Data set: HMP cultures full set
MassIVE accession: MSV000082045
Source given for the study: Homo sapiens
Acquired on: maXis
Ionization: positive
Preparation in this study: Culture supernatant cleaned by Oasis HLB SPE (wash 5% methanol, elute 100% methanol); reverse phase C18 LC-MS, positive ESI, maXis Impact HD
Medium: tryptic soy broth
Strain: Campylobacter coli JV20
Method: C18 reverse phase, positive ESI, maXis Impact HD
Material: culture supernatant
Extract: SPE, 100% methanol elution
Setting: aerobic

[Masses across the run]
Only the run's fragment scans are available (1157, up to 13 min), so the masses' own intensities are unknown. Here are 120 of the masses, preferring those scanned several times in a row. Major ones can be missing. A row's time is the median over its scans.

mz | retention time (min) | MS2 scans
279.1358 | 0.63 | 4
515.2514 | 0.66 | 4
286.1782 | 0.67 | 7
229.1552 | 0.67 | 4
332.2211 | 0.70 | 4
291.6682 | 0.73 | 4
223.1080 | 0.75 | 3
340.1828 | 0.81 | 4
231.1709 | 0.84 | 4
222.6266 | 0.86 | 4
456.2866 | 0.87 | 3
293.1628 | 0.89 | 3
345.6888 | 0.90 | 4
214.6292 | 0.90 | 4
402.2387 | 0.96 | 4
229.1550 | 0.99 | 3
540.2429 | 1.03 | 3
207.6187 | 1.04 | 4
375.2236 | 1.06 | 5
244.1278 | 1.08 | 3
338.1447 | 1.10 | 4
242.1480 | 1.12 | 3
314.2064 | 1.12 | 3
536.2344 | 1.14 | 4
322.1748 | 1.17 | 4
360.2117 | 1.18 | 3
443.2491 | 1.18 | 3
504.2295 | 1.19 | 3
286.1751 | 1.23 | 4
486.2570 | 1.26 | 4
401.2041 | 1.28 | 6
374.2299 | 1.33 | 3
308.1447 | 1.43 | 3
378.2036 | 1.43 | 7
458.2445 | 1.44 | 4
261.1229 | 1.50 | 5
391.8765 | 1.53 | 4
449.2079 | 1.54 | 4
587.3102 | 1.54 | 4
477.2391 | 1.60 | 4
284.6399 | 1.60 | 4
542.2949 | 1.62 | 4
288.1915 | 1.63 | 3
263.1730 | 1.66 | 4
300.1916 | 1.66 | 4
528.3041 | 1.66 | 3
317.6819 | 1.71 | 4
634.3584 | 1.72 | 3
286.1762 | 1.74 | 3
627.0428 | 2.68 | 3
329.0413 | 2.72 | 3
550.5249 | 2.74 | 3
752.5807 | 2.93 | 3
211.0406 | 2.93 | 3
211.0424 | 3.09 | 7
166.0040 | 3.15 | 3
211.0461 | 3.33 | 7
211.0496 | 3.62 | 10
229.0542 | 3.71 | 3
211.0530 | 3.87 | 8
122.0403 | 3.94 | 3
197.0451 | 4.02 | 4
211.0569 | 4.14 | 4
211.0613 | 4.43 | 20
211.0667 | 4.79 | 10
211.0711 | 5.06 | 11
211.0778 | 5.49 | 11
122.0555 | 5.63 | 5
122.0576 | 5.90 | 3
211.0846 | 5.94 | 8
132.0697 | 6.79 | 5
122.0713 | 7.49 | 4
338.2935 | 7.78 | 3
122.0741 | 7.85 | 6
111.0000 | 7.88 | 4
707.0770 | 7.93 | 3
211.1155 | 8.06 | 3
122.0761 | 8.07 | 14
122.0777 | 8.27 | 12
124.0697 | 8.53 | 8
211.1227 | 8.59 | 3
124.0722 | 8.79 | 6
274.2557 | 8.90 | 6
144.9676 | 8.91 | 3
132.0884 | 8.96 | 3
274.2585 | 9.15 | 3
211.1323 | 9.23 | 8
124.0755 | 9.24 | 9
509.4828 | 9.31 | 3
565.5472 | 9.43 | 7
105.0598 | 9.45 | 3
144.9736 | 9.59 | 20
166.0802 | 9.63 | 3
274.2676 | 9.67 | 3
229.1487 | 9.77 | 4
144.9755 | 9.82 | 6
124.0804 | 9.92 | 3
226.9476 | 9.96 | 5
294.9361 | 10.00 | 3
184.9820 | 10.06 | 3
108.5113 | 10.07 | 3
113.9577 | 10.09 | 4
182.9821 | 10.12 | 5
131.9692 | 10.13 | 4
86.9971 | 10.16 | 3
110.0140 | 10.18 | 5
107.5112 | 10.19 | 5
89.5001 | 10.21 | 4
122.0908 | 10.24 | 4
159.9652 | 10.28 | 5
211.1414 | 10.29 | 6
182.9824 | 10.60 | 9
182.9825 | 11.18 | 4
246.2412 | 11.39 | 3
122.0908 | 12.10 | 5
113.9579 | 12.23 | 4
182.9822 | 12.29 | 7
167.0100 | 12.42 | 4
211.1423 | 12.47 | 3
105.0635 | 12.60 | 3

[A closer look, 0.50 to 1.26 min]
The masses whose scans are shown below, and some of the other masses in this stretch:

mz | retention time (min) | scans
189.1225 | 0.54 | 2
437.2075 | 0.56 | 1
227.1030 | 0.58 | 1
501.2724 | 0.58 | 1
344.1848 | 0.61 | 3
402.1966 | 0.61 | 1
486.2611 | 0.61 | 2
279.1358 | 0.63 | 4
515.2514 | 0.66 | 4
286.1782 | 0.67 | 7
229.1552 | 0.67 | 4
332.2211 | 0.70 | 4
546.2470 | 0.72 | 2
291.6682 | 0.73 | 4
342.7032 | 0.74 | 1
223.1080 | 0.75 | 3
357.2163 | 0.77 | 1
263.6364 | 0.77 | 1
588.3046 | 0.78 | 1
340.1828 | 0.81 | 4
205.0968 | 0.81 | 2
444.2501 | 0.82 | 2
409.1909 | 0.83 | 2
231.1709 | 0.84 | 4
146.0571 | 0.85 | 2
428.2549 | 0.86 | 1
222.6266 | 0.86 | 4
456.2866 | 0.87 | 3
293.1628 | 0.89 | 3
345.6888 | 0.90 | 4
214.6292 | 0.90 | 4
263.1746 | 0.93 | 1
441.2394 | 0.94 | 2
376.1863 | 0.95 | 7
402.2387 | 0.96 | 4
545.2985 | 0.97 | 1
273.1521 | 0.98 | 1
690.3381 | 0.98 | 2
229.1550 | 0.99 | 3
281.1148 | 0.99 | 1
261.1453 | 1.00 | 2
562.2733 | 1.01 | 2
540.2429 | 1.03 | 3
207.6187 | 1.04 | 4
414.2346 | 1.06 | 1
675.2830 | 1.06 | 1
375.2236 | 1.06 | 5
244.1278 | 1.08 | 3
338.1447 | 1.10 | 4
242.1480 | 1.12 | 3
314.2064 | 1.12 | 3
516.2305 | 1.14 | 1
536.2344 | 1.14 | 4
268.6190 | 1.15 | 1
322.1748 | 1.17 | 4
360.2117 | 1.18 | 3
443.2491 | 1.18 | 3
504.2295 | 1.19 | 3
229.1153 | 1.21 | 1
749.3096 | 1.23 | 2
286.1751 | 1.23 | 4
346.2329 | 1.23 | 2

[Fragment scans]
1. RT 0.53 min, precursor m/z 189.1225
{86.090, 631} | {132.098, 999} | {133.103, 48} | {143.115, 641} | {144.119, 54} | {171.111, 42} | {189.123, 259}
Ion formula C8H17N2O3+; adduct and structure open. A better scan would help confirm this. Much of the strong signal is not assigned to this ion.

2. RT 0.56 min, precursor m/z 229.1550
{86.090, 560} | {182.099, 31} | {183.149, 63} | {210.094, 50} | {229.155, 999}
Ion formula probably C11H21N2O3+. A better scan would help confirm this.

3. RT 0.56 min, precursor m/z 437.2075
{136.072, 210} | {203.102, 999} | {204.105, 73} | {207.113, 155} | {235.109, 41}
Ion C20H29N4O7+, likely [M+H]+ of C20H28N4O7; structure open. (p = 0.95). Likely class: Polypeptides.
Annotated peaks:
  m/z 235.109 C12H15N2O3+
  m/z 207.113 C11H15N2O2+
  m/z 203.102 C8H15N2O4+
  m/z 136.072 C3H10N3O3+
Structure candidates for C20H28N4O7 [M+H]+, most likely first:
  CC(N)C(=O)NC(Cc1ccc(O)cc1)C(=O)N1CCCC1C(=O)NC(CO)C(=O)O (in silico) 21%
  none of these 79%

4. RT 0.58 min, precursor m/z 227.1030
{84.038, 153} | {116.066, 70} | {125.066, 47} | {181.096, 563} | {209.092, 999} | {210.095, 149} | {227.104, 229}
[M+H]+ of C10H14N2O4; a weak lead is Cyclo(Pro-Glu), O=C(O)CCC1NC(=O)C2CCCN2C1=O or something close to it. (p = 0.63). Likely class: Carboxylic acids and derivatives.
Annotated peaks:
  m/z 227.104 C10H15N2O4+ (precursor)
  m/z 209.092 C10H13N2O3+
  m/z 181.096 C9H13N2O2+

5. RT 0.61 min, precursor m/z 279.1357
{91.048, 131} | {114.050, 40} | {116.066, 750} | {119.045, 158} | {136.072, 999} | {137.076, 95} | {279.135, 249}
Putatively tyrosyl-proline (C14H18N2O4, [M+H]+): NC(Cc1ccc(O)cc1)C(=O)N1CCCC1C(=O)O No standard was run, so an isomer is possible.
Annotated peaks:
  m/z 279.135 C14H19N2O4+ (precursor)
  m/z 119.045 C3H7N2O3+

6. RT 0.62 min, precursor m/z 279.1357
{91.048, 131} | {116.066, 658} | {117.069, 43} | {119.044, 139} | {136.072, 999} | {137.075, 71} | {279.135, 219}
Neutral formula C14H18N2O4 ([M+H]+); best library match tyrosyl-proline, SMILES NC(Cc1ccc(O)cc1)C(=O)N1CCCC1C(=O)O. Class: Organic acids and derivatives > Carboxylic acids and derivatives.
Annotated peaks:
  m/z 279.135 C14H19N2O4+ (precursor)
  m/z 119.044 C3H7N2O3+

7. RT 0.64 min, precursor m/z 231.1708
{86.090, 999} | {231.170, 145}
Ion C11H23N2O3+, likely [M+H]+ of C11H22N2O3; structure open. Much of the strong signal is not assigned to this ion.

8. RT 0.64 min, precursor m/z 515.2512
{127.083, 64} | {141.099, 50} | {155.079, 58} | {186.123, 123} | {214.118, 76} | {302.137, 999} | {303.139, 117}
Ion C21H35N6O9+, likely [M+H]+ of C21H34N6O9; structure open. (p = 0.99). Likely class: Carboxylic acids and derivatives.
Annotated peaks:
  m/z 302.137 C17H20NO4+
  m/z 214.118 C9H16N3O3+
  m/z 186.123 C8H16N3O2+
Structure candidates for C21H34N6O9 [M+H]+, most likely first:
  CC(C)C(NC(=O)C(N)CC(N)=O)C(=O)N1CCCC1C(=O)NCC(=O)NC(CCC(=O)O)C(=O)O (in silico) 21%
  none of these 79%

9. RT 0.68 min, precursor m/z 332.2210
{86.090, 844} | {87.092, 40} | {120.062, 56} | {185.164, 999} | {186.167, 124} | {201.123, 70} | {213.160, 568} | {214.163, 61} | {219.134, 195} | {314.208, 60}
Ion C15H30N3O5+, likely [M+H]+ of C15H29N3O5; structure open. (p = 0.86).
Annotated peaks:
  m/z 314.208 C15H28N3O4+
  m/z 219.134 C9H19N2O4+
  m/z 213.160 C11H21N2O2+
  m/z 201.123 C9H17N2O3+
  m/z 185.164 C10H21N2O+
Structure candidates for C15H29N3O5 [M+H]+, most likely first:
  Leu-Val-Thr, CC(C)CC(N)C(=O)NC(C(=O)NC(C(=O)O)C(C)O)C(C)C 15%
  Ile-Val-Thr, CCC(C)C(N)C(=O)NC(C(=O)NC(C(=O)O)C(C)O)C(C)C 8%
  none of these 77%

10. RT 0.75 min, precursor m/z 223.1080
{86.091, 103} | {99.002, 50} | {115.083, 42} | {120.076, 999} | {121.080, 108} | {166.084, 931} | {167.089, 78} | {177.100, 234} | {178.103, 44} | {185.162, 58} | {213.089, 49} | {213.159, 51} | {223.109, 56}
[M+H]+ of Glycyl-L-phenylalanine (C11H14N2O3); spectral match. NCC(=O)NC(Cc1ccccc1)C(=O)O. Class: Organic acids and derivatives > Carboxylic acids and derivatives.

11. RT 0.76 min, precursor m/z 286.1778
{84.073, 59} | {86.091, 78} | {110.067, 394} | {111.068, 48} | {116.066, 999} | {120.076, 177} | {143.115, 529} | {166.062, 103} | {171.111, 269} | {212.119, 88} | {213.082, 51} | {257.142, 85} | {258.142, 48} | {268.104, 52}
Ion formula C13H24N3O4+; adduct and structure open. A better scan would help confirm this. Much of the strong signal is not assigned to this ion.

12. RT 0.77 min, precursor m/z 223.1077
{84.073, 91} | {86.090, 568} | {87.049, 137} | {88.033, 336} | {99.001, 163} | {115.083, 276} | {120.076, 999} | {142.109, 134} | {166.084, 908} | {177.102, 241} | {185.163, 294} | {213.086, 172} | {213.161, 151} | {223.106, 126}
Ion formula C11H15N2O3+; adduct and structure open. Much of the strong signal is not assigned to this ion.

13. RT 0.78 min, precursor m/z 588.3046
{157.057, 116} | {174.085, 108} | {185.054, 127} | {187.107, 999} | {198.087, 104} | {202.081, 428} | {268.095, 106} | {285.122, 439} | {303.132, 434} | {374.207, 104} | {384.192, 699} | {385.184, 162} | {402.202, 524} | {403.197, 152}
Ion C24H42N7O10+, likely [M+H]+ of C24H41N7O10; structure open. (p = 0.93). Likely class: Carboxylic acids and derivatives.
Annotated peaks:
  m/z 403.197 C19H31O9+
  m/z 402.202 C21H28N3O5+
  m/z 384.192 C21H26N3O4+
  m/z 374.207 C20H28N3O4+
  m/z 285.122 C16H17N2O3+
  m/z 198.087 C8H12N3O3+
  m/z 187.107 C8H15N2O3+

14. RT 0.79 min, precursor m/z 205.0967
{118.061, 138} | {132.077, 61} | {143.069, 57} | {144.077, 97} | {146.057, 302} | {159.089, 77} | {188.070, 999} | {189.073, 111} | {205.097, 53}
Putatively Tryptophan (C11H12N2O2, [M+H]+): NC(Cc1c[nH]c2ccccc12)C(=O)O The spectrum does not separate it from O=C(O)CNCc1c[nH]c2ccccc12. Belongs to Indoles and derivatives.
Annotated peaks:
  m/z 205.097 C11H13N2O2+ (precursor)
  m/z 188.070 C11H10NO2+

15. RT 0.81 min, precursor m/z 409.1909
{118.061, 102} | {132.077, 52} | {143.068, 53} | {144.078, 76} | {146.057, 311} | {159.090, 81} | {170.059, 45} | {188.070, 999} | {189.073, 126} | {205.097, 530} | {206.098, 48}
Ion formula C22H25N4O4+; adduct and structure open. (p = 0.99). Likely class: Indoles and derivatives.
Annotated peaks:
  m/z 205.097 C11H13N2O2+
  m/z 188.070 C11H10NO2+
  m/z 170.059 C11H8NO+
  m/z 118.061 C3H8N3O2+

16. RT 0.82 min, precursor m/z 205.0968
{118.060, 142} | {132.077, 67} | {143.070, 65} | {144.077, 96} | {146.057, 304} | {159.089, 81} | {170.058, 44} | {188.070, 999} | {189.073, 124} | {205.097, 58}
Neutral formula C11H12N2O2 ([M+H]+); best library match Tryptophan, SMILES c1[nH]c2ccccc2c1CC(N)C(=O)O. Ambiguous: O=C(O)CNCc1c[nH]c2ccccc12 fits too. Class: Indoles and derivatives.
Annotated peaks:
  m/z 205.097 C11H13N2O2+ (precursor)
  m/z 188.070 C11H10NO2+

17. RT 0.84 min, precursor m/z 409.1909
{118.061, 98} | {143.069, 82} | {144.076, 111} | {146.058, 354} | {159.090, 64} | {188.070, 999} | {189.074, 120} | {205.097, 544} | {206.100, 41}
Ion formula C22H25N4O4+; adduct and structure open. (p = 0.99).
Annotated peaks:
  m/z 205.097 C11H13N2O2+
  m/z 188.070 C11H10NO2+
  m/z 159.090 C10H11N2+
  m/z 144.076 C5H10N3O2+
  m/z 118.061 C3H8N3O2+

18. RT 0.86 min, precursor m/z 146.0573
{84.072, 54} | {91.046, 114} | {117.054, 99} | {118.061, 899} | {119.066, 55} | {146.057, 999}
Ion formula probably C7H9NNaO+. The call may need more than this one scan.

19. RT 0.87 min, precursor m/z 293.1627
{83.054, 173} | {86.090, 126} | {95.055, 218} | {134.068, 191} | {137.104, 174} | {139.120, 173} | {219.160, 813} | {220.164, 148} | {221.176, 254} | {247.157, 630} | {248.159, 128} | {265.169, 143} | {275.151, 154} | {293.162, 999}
Ion formula probably C14H21N4O3+. A better scan would help confirm this. (p = 0.85).
Annotated peaks:
  m/z 293.162 C14H21N4O3+ (precursor)
  m/z 275.151 C14H19N4O2+
  m/z 247.157 C13H19N4O+
  m/z 221.176 C12H21N4+
  m/z 219.160 C12H19N4+

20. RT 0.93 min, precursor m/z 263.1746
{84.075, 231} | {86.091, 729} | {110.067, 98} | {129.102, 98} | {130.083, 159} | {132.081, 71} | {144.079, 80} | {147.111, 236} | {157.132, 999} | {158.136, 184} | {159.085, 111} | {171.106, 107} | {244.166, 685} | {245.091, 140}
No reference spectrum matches. No formula scored well. Low-mass fragments fit 132.081 C9H10N+.

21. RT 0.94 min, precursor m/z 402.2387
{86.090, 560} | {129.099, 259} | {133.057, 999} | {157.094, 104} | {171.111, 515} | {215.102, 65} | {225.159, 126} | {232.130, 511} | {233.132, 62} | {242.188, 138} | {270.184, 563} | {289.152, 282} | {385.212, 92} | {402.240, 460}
Ion C17H32N5O6+, likely [M+H]+ of C17H31N5O6; structure open. (p = 0.80).
Annotated peaks:
  m/z 225.159 C12H21N2O2+
  m/z 215.102 C9H15N2O4+

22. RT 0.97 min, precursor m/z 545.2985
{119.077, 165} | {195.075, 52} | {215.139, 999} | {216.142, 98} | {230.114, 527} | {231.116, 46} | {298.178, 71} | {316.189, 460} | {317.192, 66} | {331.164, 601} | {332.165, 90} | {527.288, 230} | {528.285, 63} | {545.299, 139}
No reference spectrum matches. Tentative formulas, best first: C31H42N2NaO5+, score 0.19. Precursor loses H2O to 527.288.

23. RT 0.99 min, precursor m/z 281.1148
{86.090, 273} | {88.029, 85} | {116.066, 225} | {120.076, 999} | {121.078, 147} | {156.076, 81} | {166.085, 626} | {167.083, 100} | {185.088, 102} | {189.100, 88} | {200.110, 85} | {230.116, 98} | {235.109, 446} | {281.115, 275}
Ion formula probably C13H17N2O5+. A better scan would help confirm this. Much of the strong signal is not assigned to this ion.

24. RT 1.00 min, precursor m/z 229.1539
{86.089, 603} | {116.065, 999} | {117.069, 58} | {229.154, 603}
Ion formula probably C11H21N2O3+. A better scan would help confirm this. Much of the strong signal is not assigned to this ion.

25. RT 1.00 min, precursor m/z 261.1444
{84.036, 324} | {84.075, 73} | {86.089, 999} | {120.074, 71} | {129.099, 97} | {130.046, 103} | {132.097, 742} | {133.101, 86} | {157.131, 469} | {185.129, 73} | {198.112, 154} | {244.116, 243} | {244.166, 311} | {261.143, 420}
Ion formula C11H21N2O5+; adduct and structure open. A better scan would help confirm this. Much of the strong signal is not assigned to this ion.

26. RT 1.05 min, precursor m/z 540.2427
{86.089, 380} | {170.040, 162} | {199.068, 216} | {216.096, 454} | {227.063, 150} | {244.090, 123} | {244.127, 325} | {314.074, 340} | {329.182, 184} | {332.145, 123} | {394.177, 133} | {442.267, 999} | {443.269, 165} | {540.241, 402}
Ion C20H39N5O10P+, likely [M+H]+ of C20H38N5O10P; structure open. (p = 0.80).
Annotated peaks:
  m/z 540.241 C20H39N5O10P+ (precursor)
  m/z 442.267 C20H36N5O6+
  m/z 314.074 C8H17N3O8P+
  m/z 244.127 C10H18N3O4+

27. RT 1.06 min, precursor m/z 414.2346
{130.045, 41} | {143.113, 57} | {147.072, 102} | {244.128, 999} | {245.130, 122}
Ion formula probably C18H32N5O6+. A better scan would help confirm this. (p = 0.82).
Annotated peaks:
  m/z 244.128 C10H18N3O4+

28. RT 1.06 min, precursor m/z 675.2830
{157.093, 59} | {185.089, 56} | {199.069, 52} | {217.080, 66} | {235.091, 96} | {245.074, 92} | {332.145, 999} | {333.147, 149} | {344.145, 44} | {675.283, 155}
Ion C27H43N6O14+, likely [M+H]+ of C27H42N6O14; structure open. (p = 0.98). Likely class: Polypeptides.
Annotated peaks:
  m/z 675.283 C27H43N6O14+ (precursor)
  m/z 344.145 C14H22N3O7+
  m/z 235.091 C8H15N2O6+

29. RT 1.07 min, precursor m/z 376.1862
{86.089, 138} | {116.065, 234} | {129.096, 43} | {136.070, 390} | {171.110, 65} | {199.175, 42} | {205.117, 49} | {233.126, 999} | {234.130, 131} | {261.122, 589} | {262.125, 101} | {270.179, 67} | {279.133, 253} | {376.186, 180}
Ion C19H26N3O5+, likely [M+H]+ of C19H25N3O5; structure open. (p = 0.98).
Annotated peaks:
  m/z 376.186 C19H26N3O5+ (precursor)
  m/z 279.133 C14H19N2O4+
  m/z 261.122 C14H17N2O3+
  m/z 233.126 C13H17N2O2+
  m/z 205.117 C8H17N2O4+
  m/z 136.070 C3H10N3O3+
Structure candidates for C19H25N3O5 [M+H]+, most likely first:
  Pro-Tyr-Pro, O=C(NC(Cc1ccc(O)cc1)C(=O)N1CCCC1C(=O)O)C1CCCN1 8%
  Tyr-Pro-Pro, NC(Cc1ccc(O)cc1)C(=O)N1CCCC1C(=O)N1CCCC1C(=O)O 3%
  none of these 89%

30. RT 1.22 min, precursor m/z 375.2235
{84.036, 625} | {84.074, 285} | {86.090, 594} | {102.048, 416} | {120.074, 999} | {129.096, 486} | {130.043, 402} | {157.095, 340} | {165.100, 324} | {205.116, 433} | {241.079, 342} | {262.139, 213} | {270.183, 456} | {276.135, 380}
Ion formula C16H31N4O6+; adduct and structure open. A better scan would help confirm this. Much of the strong signal is not assigned to this ion.

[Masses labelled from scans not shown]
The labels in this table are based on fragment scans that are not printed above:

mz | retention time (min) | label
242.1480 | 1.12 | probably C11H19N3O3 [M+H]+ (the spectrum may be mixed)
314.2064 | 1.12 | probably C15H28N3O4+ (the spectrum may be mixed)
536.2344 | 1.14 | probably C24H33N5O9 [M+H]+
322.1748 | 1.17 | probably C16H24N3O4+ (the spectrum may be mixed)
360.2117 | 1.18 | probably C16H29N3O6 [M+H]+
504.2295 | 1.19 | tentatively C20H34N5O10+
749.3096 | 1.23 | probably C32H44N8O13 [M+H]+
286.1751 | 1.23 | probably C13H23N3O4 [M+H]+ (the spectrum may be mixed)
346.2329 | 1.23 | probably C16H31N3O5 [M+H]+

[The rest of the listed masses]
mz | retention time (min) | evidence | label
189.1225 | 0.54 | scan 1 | probably C8H17N2O3+ (the spectrum may be mixed)
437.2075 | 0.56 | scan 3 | probably C20H28N4O7 [M+H]+
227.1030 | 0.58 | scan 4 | tentatively Cyclo(Pro-Glu) or an isomer, C10H14N2O4 [M+H]+
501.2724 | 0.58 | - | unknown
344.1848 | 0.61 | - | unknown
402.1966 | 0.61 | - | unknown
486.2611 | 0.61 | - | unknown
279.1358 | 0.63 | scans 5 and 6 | putatively tyrosyl-proline, C14H18N2O4 [M+H]+
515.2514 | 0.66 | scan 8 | probably C21H34N6O9 [M+H]+
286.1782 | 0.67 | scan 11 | probably C13H24N3O4+ (the spectrum may be mixed)
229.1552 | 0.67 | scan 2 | tentatively C11H21N2O3+
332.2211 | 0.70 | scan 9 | probably C15H29N3O5 [M+H]+
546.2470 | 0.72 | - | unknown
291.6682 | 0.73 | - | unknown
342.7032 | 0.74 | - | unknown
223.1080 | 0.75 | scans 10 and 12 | putatively Glycyl-L-phenylalanine, C11H14N2O3 [M+H]+
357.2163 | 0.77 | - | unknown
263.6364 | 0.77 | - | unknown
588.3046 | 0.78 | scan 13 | probably C24H41N7O10 [M+H]+
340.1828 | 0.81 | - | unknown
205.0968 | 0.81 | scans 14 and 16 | putatively Tryptophan or an isomer, C11H12N2O2 [M+H]+
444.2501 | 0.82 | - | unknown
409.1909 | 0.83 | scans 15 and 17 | C22H25N4O4+
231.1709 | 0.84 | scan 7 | probably C11H22N2O3 [M+H]+ (the spectrum may be mixed)
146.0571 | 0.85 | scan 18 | tentatively C7H9NNaO+
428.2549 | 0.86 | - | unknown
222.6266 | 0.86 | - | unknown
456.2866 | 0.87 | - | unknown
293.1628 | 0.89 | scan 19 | tentatively C14H21N4O3+
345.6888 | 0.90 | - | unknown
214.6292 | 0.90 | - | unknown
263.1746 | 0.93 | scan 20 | unknown
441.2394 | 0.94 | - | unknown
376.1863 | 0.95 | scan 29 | probably C19H25N3O5 [M+H]+
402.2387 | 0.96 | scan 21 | probably C17H31N5O6 [M+H]+
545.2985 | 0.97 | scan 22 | unknown
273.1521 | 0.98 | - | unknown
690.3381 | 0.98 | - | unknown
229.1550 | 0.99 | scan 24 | tentatively C11H21N2O3+ (the spectrum may be mixed)
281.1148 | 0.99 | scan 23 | tentatively C13H17N2O5+ (the spectrum may be mixed)
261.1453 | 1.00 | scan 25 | probably C11H21N2O5+ (the spectrum may be mixed)
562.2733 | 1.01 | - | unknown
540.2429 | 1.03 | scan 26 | probably C20H38N5O10P [M+H]+
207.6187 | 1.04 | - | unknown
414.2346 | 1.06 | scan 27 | tentatively C18H32N5O6+
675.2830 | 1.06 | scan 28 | probably C27H42N6O14 [M+H]+
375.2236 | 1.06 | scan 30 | probably C16H31N4O6+ (the spectrum may be mixed)
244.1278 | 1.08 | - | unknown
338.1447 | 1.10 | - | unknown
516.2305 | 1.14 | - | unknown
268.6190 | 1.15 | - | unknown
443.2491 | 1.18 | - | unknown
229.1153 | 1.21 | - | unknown